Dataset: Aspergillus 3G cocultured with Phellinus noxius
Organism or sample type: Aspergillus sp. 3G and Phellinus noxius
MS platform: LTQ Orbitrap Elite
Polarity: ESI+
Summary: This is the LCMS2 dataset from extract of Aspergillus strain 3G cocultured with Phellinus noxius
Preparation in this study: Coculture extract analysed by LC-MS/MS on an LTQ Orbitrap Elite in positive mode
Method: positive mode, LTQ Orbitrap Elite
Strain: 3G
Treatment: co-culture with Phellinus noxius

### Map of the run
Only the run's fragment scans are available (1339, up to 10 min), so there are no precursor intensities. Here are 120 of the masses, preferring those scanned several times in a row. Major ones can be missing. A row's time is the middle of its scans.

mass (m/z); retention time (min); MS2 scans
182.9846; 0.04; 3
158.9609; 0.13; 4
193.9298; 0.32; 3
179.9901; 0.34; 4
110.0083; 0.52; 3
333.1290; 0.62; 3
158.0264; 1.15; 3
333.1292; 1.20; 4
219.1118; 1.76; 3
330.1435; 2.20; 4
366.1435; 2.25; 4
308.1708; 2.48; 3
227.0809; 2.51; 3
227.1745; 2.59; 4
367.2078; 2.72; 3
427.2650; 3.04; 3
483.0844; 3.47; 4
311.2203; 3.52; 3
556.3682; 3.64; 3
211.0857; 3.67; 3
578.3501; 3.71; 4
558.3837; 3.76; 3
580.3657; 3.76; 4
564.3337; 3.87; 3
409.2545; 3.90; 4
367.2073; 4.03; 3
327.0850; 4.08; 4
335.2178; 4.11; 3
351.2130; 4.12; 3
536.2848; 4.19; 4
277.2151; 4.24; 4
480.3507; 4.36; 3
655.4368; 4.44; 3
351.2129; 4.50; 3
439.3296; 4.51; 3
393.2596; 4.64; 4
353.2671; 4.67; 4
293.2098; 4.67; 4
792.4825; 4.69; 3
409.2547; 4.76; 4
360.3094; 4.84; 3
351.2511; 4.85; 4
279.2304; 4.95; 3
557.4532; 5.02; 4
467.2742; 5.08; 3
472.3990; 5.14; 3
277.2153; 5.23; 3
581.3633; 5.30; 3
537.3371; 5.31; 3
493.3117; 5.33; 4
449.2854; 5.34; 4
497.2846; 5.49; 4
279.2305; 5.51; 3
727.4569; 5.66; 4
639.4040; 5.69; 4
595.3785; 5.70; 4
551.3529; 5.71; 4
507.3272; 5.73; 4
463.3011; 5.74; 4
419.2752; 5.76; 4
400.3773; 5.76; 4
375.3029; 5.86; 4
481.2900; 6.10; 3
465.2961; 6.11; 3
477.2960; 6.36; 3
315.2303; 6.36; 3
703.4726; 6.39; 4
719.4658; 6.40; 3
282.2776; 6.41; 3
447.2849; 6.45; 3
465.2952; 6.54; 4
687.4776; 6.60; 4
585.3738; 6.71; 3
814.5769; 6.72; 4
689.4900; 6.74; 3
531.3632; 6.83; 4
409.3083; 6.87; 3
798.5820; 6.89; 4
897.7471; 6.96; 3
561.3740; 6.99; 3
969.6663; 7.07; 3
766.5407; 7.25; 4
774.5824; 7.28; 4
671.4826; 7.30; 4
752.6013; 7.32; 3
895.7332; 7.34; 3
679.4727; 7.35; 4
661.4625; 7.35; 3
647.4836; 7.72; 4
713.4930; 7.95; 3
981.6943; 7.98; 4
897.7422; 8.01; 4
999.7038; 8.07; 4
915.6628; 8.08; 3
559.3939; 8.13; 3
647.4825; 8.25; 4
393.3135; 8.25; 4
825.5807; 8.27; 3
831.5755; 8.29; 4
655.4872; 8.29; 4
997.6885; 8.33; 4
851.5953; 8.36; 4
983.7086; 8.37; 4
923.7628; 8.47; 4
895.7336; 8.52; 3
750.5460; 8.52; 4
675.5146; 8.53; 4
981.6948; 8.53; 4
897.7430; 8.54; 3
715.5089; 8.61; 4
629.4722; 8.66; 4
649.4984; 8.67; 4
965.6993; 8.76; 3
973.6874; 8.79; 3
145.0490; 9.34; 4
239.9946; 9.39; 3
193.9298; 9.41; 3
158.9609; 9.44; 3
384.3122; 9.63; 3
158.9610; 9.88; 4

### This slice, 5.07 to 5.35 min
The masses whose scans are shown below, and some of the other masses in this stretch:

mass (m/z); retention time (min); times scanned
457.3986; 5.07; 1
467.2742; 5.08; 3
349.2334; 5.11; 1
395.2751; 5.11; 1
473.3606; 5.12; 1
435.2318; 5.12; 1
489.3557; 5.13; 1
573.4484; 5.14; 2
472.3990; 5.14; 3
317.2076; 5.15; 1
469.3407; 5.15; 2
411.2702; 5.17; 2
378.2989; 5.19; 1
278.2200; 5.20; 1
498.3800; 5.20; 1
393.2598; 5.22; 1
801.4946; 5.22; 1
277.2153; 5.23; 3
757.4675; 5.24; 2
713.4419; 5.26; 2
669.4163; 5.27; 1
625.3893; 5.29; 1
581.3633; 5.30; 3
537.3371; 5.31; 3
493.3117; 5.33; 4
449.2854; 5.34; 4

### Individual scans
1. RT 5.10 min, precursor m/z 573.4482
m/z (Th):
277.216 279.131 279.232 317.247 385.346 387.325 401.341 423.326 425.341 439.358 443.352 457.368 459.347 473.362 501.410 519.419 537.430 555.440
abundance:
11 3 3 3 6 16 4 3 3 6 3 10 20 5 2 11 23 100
Ion formula C36H61O5+; adduct and structure open.
Peak formulas, by exact mass: 277.216 = C18H29O2+; 385.346 = C27H45O+; 387.325 = C26H43O2+; 439.358 = C30H47O2+; 457.368 = C30H49O3+; 459.347 = C29H47O4+; 473.362 = C30H49O4+; 519.419 = C36H55O2+ loss of 3 H2O; 537.430 = C36H57O3+ loss of 2 H2O; 555.440 = C36H59O4+ loss of H2O

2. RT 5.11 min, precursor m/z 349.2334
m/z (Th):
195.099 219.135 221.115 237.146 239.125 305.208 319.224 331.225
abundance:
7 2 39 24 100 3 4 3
Ion formula probably C19H34NaO4+.
Peak formulas, by exact mass: 195.099 = C9H16NaO3+; 221.115 = C11H18NaO3+; 237.146 = C12H22NaO3+; 239.125 = C11H20NaO4+; 319.224 = C18H32NaO3+ loss of CH2O

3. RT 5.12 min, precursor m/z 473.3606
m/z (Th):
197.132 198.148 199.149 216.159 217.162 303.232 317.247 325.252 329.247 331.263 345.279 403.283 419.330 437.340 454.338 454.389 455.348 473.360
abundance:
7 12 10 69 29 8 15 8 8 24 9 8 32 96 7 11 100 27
C30H49O4+; most likely C30H48O4 as [M+H]+. No structure assigned.

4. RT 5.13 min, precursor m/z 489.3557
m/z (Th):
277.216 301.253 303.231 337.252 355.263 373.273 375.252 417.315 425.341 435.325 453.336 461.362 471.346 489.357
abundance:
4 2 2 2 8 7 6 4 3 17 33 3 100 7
Ion formula C30H49O5+; adduct and structure open.
Peak formulas, by exact mass: 355.263 = C24H35O2+; 373.273 = C24H37O3+; 375.252 = C23H35O4+; 417.315 = C30H41O+; 435.325 = C30H43O2+ loss of 3 H2O; 453.336 = C30H45O3+ loss of 2 H2O; 471.346 = C30H47O4+ loss of H2O; 489.357 = C30H49O5+ precursor

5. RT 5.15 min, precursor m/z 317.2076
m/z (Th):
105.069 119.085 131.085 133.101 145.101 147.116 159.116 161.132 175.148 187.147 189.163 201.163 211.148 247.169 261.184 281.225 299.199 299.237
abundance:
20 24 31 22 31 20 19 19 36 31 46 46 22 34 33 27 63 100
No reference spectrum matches. No confident formula. By mass alone: 161.132 C12H17+, 147.116 C11H15+, 133.101 C10H13+, 119.085 C9H11+, 105.069 C8H9+.

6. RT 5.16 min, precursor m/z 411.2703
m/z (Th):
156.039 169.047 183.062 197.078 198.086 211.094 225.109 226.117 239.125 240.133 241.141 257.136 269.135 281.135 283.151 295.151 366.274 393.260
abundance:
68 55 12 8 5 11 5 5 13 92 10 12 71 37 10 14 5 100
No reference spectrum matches. Ranked ion formulas (unconfirmed): C21H40NaO6+, score 0.61. Top candidate: [M+Na]+ of C21H40O6. Assuming C21H40NaO6+: assigned ions: 393.260 C21H38NaO5+, 295.151 C14H24NaO5+, 283.151 C13H24NaO5+, 281.135 C13H22NaO5+, 269.135 C12H22NaO5+, 257.136 C11H22NaO5+, 241.141 C11H22NaO4+, 239.125 C11H20NaO4+, 225.109 C10H18NaO4+, 211.094 C9H16NaO4+, 197.078 C8H14NaO4+, 183.062 C7H12NaO4+, 169.047 C6H10NaO4+. Losses from the precursor: H2O to 393.260.

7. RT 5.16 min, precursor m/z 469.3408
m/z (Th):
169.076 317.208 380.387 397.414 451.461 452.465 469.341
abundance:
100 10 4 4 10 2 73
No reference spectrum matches. Ranked ion formulas (unconfirmed): C29H45N2O3+, score 0.18.

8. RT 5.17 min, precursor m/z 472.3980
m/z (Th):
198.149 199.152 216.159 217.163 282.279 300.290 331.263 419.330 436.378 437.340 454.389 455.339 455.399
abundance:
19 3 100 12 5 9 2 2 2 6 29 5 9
Ion C27H54NO5+; neutral C27H53NO5, RDBE 2; structure open.
Peak formulas, by exact mass: 198.149 = C11H20NO2+; 216.159 = C11H22NO3+; 282.279 = C18H36NO+; 300.290 = C18H38NO2+; 454.389 = C27H52NO4+ loss of H2O

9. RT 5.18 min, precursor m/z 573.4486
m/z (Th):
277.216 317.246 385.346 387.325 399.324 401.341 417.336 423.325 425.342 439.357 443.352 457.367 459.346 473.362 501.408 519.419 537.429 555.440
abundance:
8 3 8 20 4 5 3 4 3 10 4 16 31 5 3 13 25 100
Ion formula C36H61O5+; adduct and structure open.
Peak formulas, by exact mass: 277.216 = C18H29O2+; 385.346 = C27H45O+; 387.325 = C26H43O2+; 401.341 = C27H45O2+; 439.357 = C30H47O2+; 443.352 = C29H47O3+; 457.367 = C30H49O3+; 459.346 = C29H47O4+; 473.362 = C30H49O4+; 519.419 = C36H55O2+ loss of 3 H2O; 537.429 = C36H57O3+ loss of 2 H2O; 555.440 = C36H59O4+ loss of H2O

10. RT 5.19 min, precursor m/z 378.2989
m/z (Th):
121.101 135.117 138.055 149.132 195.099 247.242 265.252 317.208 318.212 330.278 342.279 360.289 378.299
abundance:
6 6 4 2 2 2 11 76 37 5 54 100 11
Ion formula C23H40NO3+; adduct and structure open.
Peak formulas, by exact mass: 121.101 = C9H13+; 135.117 = C10H15+; 138.055 = C7H8NO2+; 265.252 = C18H33O+; 330.278 = C22H36NO+ loss of CH4O2; 342.279 = C23H36NO+ loss of 2 H2O; 360.289 = C23H38NO2+ loss of H2O; 378.299 = C23H40NO3+ precursor

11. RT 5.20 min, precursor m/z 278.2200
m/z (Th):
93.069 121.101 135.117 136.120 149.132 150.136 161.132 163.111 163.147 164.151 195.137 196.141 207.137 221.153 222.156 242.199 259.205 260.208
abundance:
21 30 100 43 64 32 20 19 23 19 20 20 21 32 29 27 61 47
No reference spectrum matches. No confident formula. Losses from the precursor: 2 H2O to 242.199.

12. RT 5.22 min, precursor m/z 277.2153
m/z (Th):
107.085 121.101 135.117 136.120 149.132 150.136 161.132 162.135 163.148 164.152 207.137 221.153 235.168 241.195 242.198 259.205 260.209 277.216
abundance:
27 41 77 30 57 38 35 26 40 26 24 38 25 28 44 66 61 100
Ion formula C18H29O2+; adduct and structure open.
Peak formulas, by exact mass: 107.085 = C8H11+; 121.101 = C9H13+; 135.117 = C10H15+; 149.132 = C11H17+; 161.132 = C12H17+; 163.148 = C12H19+; 207.137 = C13H19O2+ loss of C5H10; 221.153 = C14H21O2+ loss of C4H8; 241.195 = C18H25+ loss of 2 H2O; 259.205 = C18H27O+ loss of H2O; 277.216 = C18H29O2+ precursor

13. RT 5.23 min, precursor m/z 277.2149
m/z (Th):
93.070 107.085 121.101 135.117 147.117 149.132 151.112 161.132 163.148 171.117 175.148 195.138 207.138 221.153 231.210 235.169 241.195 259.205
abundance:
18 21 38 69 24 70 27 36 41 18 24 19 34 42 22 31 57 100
Ion formula C18H29O2+; adduct and structure open. Class: Fatty Acyls.
Peak formulas, by exact mass: 93.070 = C7H9+; 107.085 = C8H11+; 121.101 = C9H13+; 135.117 = C10H15+; 147.117 = C11H15+; 149.132 = C11H17+; 151.112 = C10H15O+; 161.132 = C12H17+; 163.148 = C12H19+; 175.148 = C13H19+; 195.138 = C12H19O2+ loss of C6H10; 207.138 = C13H19O2+ loss of C5H10; 221.153 = C14H21O2+ loss of C4H8; 231.210 = C17H27+ loss of CH2O2; 235.169 = C15H23O2+ loss of C3H6; 241.195 = C18H25+ loss of 2 H2O; 259.205 = C18H27O+ loss of H2O

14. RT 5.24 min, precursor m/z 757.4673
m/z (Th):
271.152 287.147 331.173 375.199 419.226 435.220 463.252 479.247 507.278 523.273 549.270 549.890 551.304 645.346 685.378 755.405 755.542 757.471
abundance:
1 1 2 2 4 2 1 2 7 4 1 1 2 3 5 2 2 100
C38H70NaO13+; most likely C38H70O13 as [M+Na]+. No structure assigned. Class: Benzene and substituted derivatives.
Ranked candidates for C38H70O13 [M+Na]+: CC(C)(C)CC(C)(C)c1ccc(OCCOCCOCCOCCOCCOCCOCCOCCOCCOCCOCCOCCO)cc1 (45%); not listed (55%)
Peak formulas, by exact mass: 271.152 = C12H24NaO5+; 287.147 = C12H24NaO6+; 331.173 = C14H28NaO7+; 375.199 = C16H32NaO8+; 645.346 = C30H54NaO13+; 685.378 = C33H58NaO13+ loss of C5H12; 757.471 = C38H70NaO13+ precursor

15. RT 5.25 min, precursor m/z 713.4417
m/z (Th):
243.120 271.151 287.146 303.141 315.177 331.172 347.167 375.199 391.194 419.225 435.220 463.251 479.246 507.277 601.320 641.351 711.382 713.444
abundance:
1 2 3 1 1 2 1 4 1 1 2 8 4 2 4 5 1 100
[M+Na]+ of C36H66O12; best candidate, uncertain: Octoxynol-11, CC(C)(C)CC(C)(C)c1ccc(OCCOCCOCCOCCOCCOCCOCCOCCOCCOCCOCCO)cc1. Class: Benzene and substituted derivatives.
Ranked candidates for C36H66O12 [M+Na]+: Octoxynol-11, CC(C)(C)CC(C)(C)c1ccc(OCCOCCOCCOCCOCCOCCOCCOCCOCCOCCOCCO)cc1 (52%); not listed (48%)
Peak formulas, by exact mass: 243.120 = C10H20NaO5+; 271.151 = C12H24NaO5+; 287.146 = C12H24NaO6+; 303.141 = C12H24NaO7+; 315.177 = C14H28NaO6+; 331.172 = C14H28NaO7+; 347.167 = C14H28NaO8+; 375.199 = C16H32NaO8+; 391.194 = C16H32NaO9+; 419.225 = C18H36NaO9+; 435.220 = C18H36NaO10+; 463.251 = C20H40NaO10+; 479.246 = C20H40NaO11+; 507.277 = C22H44NaO11+; 601.320 = C28H50NaO12+; 641.351 = C31H54NaO12+ loss of C5H12; 713.444 = C36H66NaO12+ precursor

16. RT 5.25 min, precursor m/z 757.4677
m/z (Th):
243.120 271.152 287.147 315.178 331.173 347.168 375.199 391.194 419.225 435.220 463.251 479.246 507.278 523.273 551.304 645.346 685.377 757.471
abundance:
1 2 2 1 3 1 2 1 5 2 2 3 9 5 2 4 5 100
C38H70NaO13+; most likely C38H70O13 as [M+Na]+. No structure assigned. Class: Benzene and substituted derivatives.
Ranked candidates for C38H70O13 [M+Na]+: CC(C)(C)CC(C)(C)c1ccc(OCCOCCOCCOCCOCCOCCOCCOCCOCCOCCOCCOCCO)cc1 (45%); not listed (55%)
Peak formulas, by exact mass: 243.120 = C10H20NaO5+; 271.152 = C12H24NaO5+; 287.147 = C12H24NaO6+; 315.178 = C14H28NaO6+; 331.173 = C14H28NaO7+; 347.168 = C14H28NaO8+; 375.199 = C16H32NaO8+; 391.194 = C16H32NaO9+; 419.225 = C18H36NaO9+; 435.220 = C18H36NaO10+; 463.251 = C20H40NaO10+; 645.346 = C30H54NaO13+; 685.377 = C33H58NaO13+ loss of C5H12; 757.471 = C38H70NaO13+ precursor

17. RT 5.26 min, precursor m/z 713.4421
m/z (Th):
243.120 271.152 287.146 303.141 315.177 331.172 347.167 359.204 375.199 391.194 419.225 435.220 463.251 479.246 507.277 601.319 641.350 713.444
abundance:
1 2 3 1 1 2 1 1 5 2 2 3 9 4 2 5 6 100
[M+Na]+ of C36H66O12; best candidate, uncertain: Octoxynol-11, CC(C)(C)CC(C)(C)c1ccc(OCCOCCOCCOCCOCCOCCOCCOCCOCCOCCOCCO)cc1. Class: Benzene and substituted derivatives.
Ranked candidates for C36H66O12 [M+Na]+: Octoxynol-11, CC(C)(C)CC(C)(C)c1ccc(OCCOCCOCCOCCOCCOCCOCCOCCOCCOCCOCCO)cc1 (52%); not listed (48%)
Peak formulas, by exact mass: 243.120 = C10H20NaO5+; 271.152 = C12H24NaO5+; 287.146 = C12H24NaO6+; 303.141 = C12H24NaO7+; 315.177 = C14H28NaO6+; 331.172 = C14H28NaO7+; 347.167 = C14H28NaO8+; 359.204 = C16H32NaO7+; 375.199 = C16H32NaO8+; 391.194 = C16H32NaO9+; 419.225 = C18H36NaO9+; 435.220 = C18H36NaO10+; 463.251 = C20H40NaO10+; 479.246 = C20H40NaO11+; 507.277 = C22H44NaO11+; 601.319 = C28H50NaO12+; 641.350 = C31H54NaO12+ loss of C5H12; 713.444 = C36H66NaO12+ precursor

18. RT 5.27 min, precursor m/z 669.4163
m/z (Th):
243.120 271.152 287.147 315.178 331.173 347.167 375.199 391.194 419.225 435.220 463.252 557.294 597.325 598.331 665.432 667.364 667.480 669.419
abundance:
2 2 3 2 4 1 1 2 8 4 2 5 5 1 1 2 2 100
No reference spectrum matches. Ranked ion formulas (unconfirmed): C34H62NaO11+, score 0.10.

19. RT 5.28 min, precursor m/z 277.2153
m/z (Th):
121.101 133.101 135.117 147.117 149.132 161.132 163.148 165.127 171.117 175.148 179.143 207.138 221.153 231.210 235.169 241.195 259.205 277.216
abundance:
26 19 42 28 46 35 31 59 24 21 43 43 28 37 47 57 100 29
C18H29O2+; most likely C18H28O2 as [M+H]+. No structure assigned. Class: Fatty Acyls.
Peak formulas, by exact mass: 121.101 = C9H13+; 133.101 = C10H13+; 135.117 = C10H15+; 147.117 = C11H15+; 149.132 = C11H17+; 161.132 = C12H17+; 163.148 = C12H19+; 165.127 = C11H17O+; 175.148 = C13H19+; 179.143 = C12H19O+ loss of C6H10O; 207.138 = C13H19O2+ loss of C5H10; 221.153 = C14H21O2+ loss of C4H8; 231.210 = C17H27+ loss of CH2O2; 235.169 = C15H23O2+ loss of C3H6; 241.195 = C18H25+ loss of 2 H2O; 259.205 = C18H27O+ loss of H2O; 277.216 = C18H29O2+ precursor

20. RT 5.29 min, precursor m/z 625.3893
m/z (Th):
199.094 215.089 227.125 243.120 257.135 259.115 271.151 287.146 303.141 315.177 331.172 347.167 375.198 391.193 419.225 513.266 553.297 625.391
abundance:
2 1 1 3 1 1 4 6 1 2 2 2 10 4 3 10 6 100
C32H58NaO10+; most likely C32H58O10 as [M+Na]+. No structure assigned. Class: Benzene and substituted derivatives.
Ranked candidates for C32H58O10 [M+Na]+: Igepal CA, CC(C)(C)CC(C)(C)c1ccc(OCCOCCOCCOCCOCCOCCOCCOCCOCCO)cc1 (47%); not listed (53%)
Peak formulas, by exact mass: 199.094 = C8H16NaO4+; 215.089 = C8H16NaO5+; 227.125 = C10H20NaO4+; 243.120 = C10H20NaO5+; 257.135 = C11H22NaO5+; 259.115 = C10H20NaO6+; 271.151 = C12H24NaO5+; 287.146 = C12H24NaO6+; 303.141 = C12H24NaO7+; 315.177 = C14H28NaO6+; 331.172 = C14H28NaO7+; 347.167 = C14H28NaO8+; 375.198 = C16H32NaO8+; 391.193 = C16H32NaO9+; 419.225 = C18H36NaO9+; 513.266 = C24H42NaO10+; 553.297 = C27H46NaO10+ loss of C5H12; 625.391 = C32H58NaO10+ precursor

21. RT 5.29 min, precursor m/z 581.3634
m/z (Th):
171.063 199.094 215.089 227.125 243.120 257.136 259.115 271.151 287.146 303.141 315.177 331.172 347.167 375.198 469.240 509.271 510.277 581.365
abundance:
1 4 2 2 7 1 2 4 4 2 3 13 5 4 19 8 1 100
[M+Na]+ of C30H54O9; best candidate, uncertain: Anapoe-X-114, CC(C)(C)CC(C)(C)c1ccc(OCCOCCOCCOCCOCCOCCOCCOCCO)cc1. Class: Benzene and substituted derivatives.
Ranked candidates for C30H54O9 [M+Na]+: Anapoe-X-114, CC(C)(C)CC(C)(C)c1ccc(OCCOCCOCCOCCOCCOCCOCCOCCO)cc1 (61%); not listed (39%)
Peak formulas, by exact mass: 171.063 = C6H12NaO4+; 199.094 = C8H16NaO4+; 215.089 = C8H16NaO5+; 227.125 = C10H20NaO4+; 243.120 = C10H20NaO5+; 257.136 = C11H22NaO5+; 259.115 = C10H20NaO6+; 271.151 = C12H24NaO5+; 287.146 = C12H24NaO6+; 303.141 = C12H24NaO7+; 315.177 = C14H28NaO6+; 331.172 = C14H28NaO7+; 347.167 = C14H28NaO8+; 375.198 = C16H32NaO8+; 469.240 = C22H38NaO9+; 509.271 = C25H42NaO9+ loss of C5H12; 581.365 = C30H54NaO9+ precursor

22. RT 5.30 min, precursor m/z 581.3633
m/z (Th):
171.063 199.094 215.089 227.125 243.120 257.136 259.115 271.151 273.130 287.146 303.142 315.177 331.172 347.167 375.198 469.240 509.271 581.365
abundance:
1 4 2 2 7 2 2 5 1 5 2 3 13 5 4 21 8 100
[M+Na]+ of C30H54O9; best candidate, uncertain: Anapoe-X-114, CC(C)(C)CC(C)(C)c1ccc(OCCOCCOCCOCCOCCOCCOCCOCCO)cc1. Class: Benzene and substituted derivatives.
Ranked candidates for C30H54O9 [M+Na]+: Anapoe-X-114, CC(C)(C)CC(C)(C)c1ccc(OCCOCCOCCOCCOCCOCCOCCOCCO)cc1 (61%); not listed (39%)
Peak formulas, by exact mass: 171.063 = C6H12NaO4+; 199.094 = C8H16NaO4+; 215.089 = C8H16NaO5+; 227.125 = C10H20NaO4+; 243.120 = C10H20NaO5+; 257.136 = C11H22NaO5+; 259.115 = C10H20NaO6+; 271.151 = C12H24NaO5+; 273.130 = C11H22NaO6+; 287.146 = C12H24NaO6+; 303.142 = C12H24NaO7+; 315.177 = C14H28NaO6+; 331.172 = C14H28NaO7+; 347.167 = C14H28NaO8+; 375.198 = C16H32NaO8+; 469.240 = C22H38NaO9+; 509.271 = C25H42NaO9+ loss of C5H12; 581.365 = C30H54NaO9+ precursor

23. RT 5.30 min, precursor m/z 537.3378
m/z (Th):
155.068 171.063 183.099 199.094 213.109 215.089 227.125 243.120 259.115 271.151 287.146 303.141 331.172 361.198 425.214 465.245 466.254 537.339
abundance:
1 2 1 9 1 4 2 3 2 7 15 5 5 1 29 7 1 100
C28H50NaO8+; most likely C28H50O8 as [M+Na]+. No structure assigned. Class: Benzene and substituted derivatives.
Ranked candidates for C28H50O8 [M+Na]+: CC(C)(C)CC(C)(C)c1ccc(OCCOCCOCCOCCOCCOCCOCCO)cc1 (48%); not listed (52%)
Peak formulas, by exact mass: 155.068 = C6H12NaO3+; 171.063 = C6H12NaO4+; 199.094 = C8H16NaO4+; 215.089 = C8H16NaO5+; 227.125 = C10H20NaO4+; 243.120 = C10H20NaO5+; 259.115 = C10H20NaO6+; 271.151 = C12H24NaO5+; 287.146 = C12H24NaO6+; 303.141 = C12H24NaO7+; 331.172 = C14H28NaO7+; 425.214 = C20H34NaO8+; 465.245 = C23H38NaO8+ loss of C5H12; 537.339 = C28H50NaO8+ precursor

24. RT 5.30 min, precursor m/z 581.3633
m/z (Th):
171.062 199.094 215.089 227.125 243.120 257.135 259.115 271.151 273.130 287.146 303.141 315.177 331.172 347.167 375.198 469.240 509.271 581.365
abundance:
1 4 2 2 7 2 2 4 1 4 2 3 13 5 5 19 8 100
[M+Na]+ of C30H54O9; best candidate, uncertain: Anapoe-X-114, CC(C)(C)CC(C)(C)c1ccc(OCCOCCOCCOCCOCCOCCOCCOCCO)cc1. Class: Benzene and substituted derivatives.
Ranked candidates for C30H54O9 [M+Na]+: Anapoe-X-114, CC(C)(C)CC(C)(C)c1ccc(OCCOCCOCCOCCOCCOCCOCCOCCO)cc1 (61%); not listed (39%)
Peak formulas, by exact mass: 171.062 = C6H12NaO4+; 199.094 = C8H16NaO4+; 215.089 = C8H16NaO5+; 227.125 = C10H20NaO4+; 243.120 = C10H20NaO5+; 257.135 = C11H22NaO5+; 259.115 = C10H20NaO6+; 271.151 = C12H24NaO5+; 273.130 = C11H22NaO6+; 287.146 = C12H24NaO6+; 303.141 = C12H24NaO7+; 315.177 = C14H28NaO6+; 331.172 = C14H28NaO7+; 347.167 = C14H28NaO8+; 375.198 = C16H32NaO8+; 469.240 = C22H38NaO9+; 509.271 = C25H42NaO9+ loss of C5H12; 581.365 = C30H54NaO9+ precursor

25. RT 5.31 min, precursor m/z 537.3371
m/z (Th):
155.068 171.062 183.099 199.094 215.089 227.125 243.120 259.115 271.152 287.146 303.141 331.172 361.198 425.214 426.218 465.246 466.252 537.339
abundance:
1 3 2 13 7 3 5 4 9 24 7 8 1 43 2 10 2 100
C28H50NaO8+; most likely C28H50O8 as [M+Na]+. No structure assigned. Class: Benzene and substituted derivatives.
Ranked candidates for C28H50O8 [M+Na]+: CC(C)(C)CC(C)(C)c1ccc(OCCOCCOCCOCCOCCOCCOCCO)cc1 (48%); not listed (52%)
Peak formulas, by exact mass: 171.062 = C6H12NaO4+; 183.099 = C8H16NaO3+; 199.094 = C8H16NaO4+; 215.089 = C8H16NaO5+; 227.125 = C10H20NaO4+; 243.120 = C10H20NaO5+; 259.115 = C10H20NaO6+; 271.152 = C12H24NaO5+; 287.146 = C12H24NaO6+; 303.141 = C12H24NaO7+; 331.172 = C14H28NaO7+; 425.214 = C20H34NaO8+; 465.246 = C23H38NaO8+ loss of C5H12; 537.339 = C28H50NaO8+ precursor

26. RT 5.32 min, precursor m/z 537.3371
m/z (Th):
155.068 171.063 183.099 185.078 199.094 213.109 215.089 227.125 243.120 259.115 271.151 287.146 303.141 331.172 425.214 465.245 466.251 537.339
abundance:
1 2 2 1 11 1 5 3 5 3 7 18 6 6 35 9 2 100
C28H50NaO8+; most likely C28H50O8 as [M+Na]+. No structure assigned. Class: Benzene and substituted derivatives.
Ranked candidates for C28H50O8 [M+Na]+: CC(C)(C)CC(C)(C)c1ccc(OCCOCCOCCOCCOCCOCCOCCO)cc1 (48%); not listed (52%)
Peak formulas, by exact mass: 171.063 = C6H12NaO4+; 183.099 = C8H16NaO3+; 199.094 = C8H16NaO4+; 215.089 = C8H16NaO5+; 227.125 = C10H20NaO4+; 243.120 = C10H20NaO5+; 259.115 = C10H20NaO6+; 271.151 = C12H24NaO5+; 287.146 = C12H24NaO6+; 303.141 = C12H24NaO7+; 331.172 = C14H28NaO7+; 425.214 = C20H34NaO8+; 465.245 = C23H38NaO8+ loss of C5H12; 537.339 = C28H50NaO8+ precursor

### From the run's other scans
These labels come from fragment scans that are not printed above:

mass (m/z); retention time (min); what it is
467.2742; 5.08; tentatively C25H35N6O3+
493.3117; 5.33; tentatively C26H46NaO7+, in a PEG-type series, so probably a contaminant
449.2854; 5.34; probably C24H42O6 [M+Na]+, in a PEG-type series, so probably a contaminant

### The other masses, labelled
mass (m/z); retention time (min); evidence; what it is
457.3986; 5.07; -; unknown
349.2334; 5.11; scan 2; tentatively C19H34NaO4+
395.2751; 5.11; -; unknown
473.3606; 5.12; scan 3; probably C30H48O4 [M+H]+
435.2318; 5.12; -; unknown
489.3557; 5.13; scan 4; C30H49O5+
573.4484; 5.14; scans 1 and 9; C36H61O5+
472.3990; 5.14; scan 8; C27H54NO5+
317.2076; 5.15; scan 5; unknown
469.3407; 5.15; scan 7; unknown
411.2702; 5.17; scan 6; unknown
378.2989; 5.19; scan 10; C23H40NO3+
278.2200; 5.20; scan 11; unknown
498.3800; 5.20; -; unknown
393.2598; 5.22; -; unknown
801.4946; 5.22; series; likely a PEG-type polymer or detergent, in a series 44.026 Da apart in neutral mass
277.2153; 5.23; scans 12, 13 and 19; probably C18H28O2 [M+H]+
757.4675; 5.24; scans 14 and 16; probably C38H70O13 [M+Na]+, in a PEG-type series, so probably a contaminant
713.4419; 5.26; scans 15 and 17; tentatively Octoxynol-11, C36H66O12 [M+Na]+, usually a lab contaminant
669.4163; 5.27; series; likely a PEG-type polymer or detergent, in a series 44.026 Da apart in neutral mass
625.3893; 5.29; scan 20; probably C32H58O10 [M+Na]+, in a PEG-type series, so probably a contaminant
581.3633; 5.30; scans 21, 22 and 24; tentatively Anapoe-X-114, C30H54O9 [M+Na]+, usually a lab contaminant
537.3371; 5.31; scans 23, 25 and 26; probably C28H50O8 [M+Na]+, in a PEG-type series, so probably a contaminant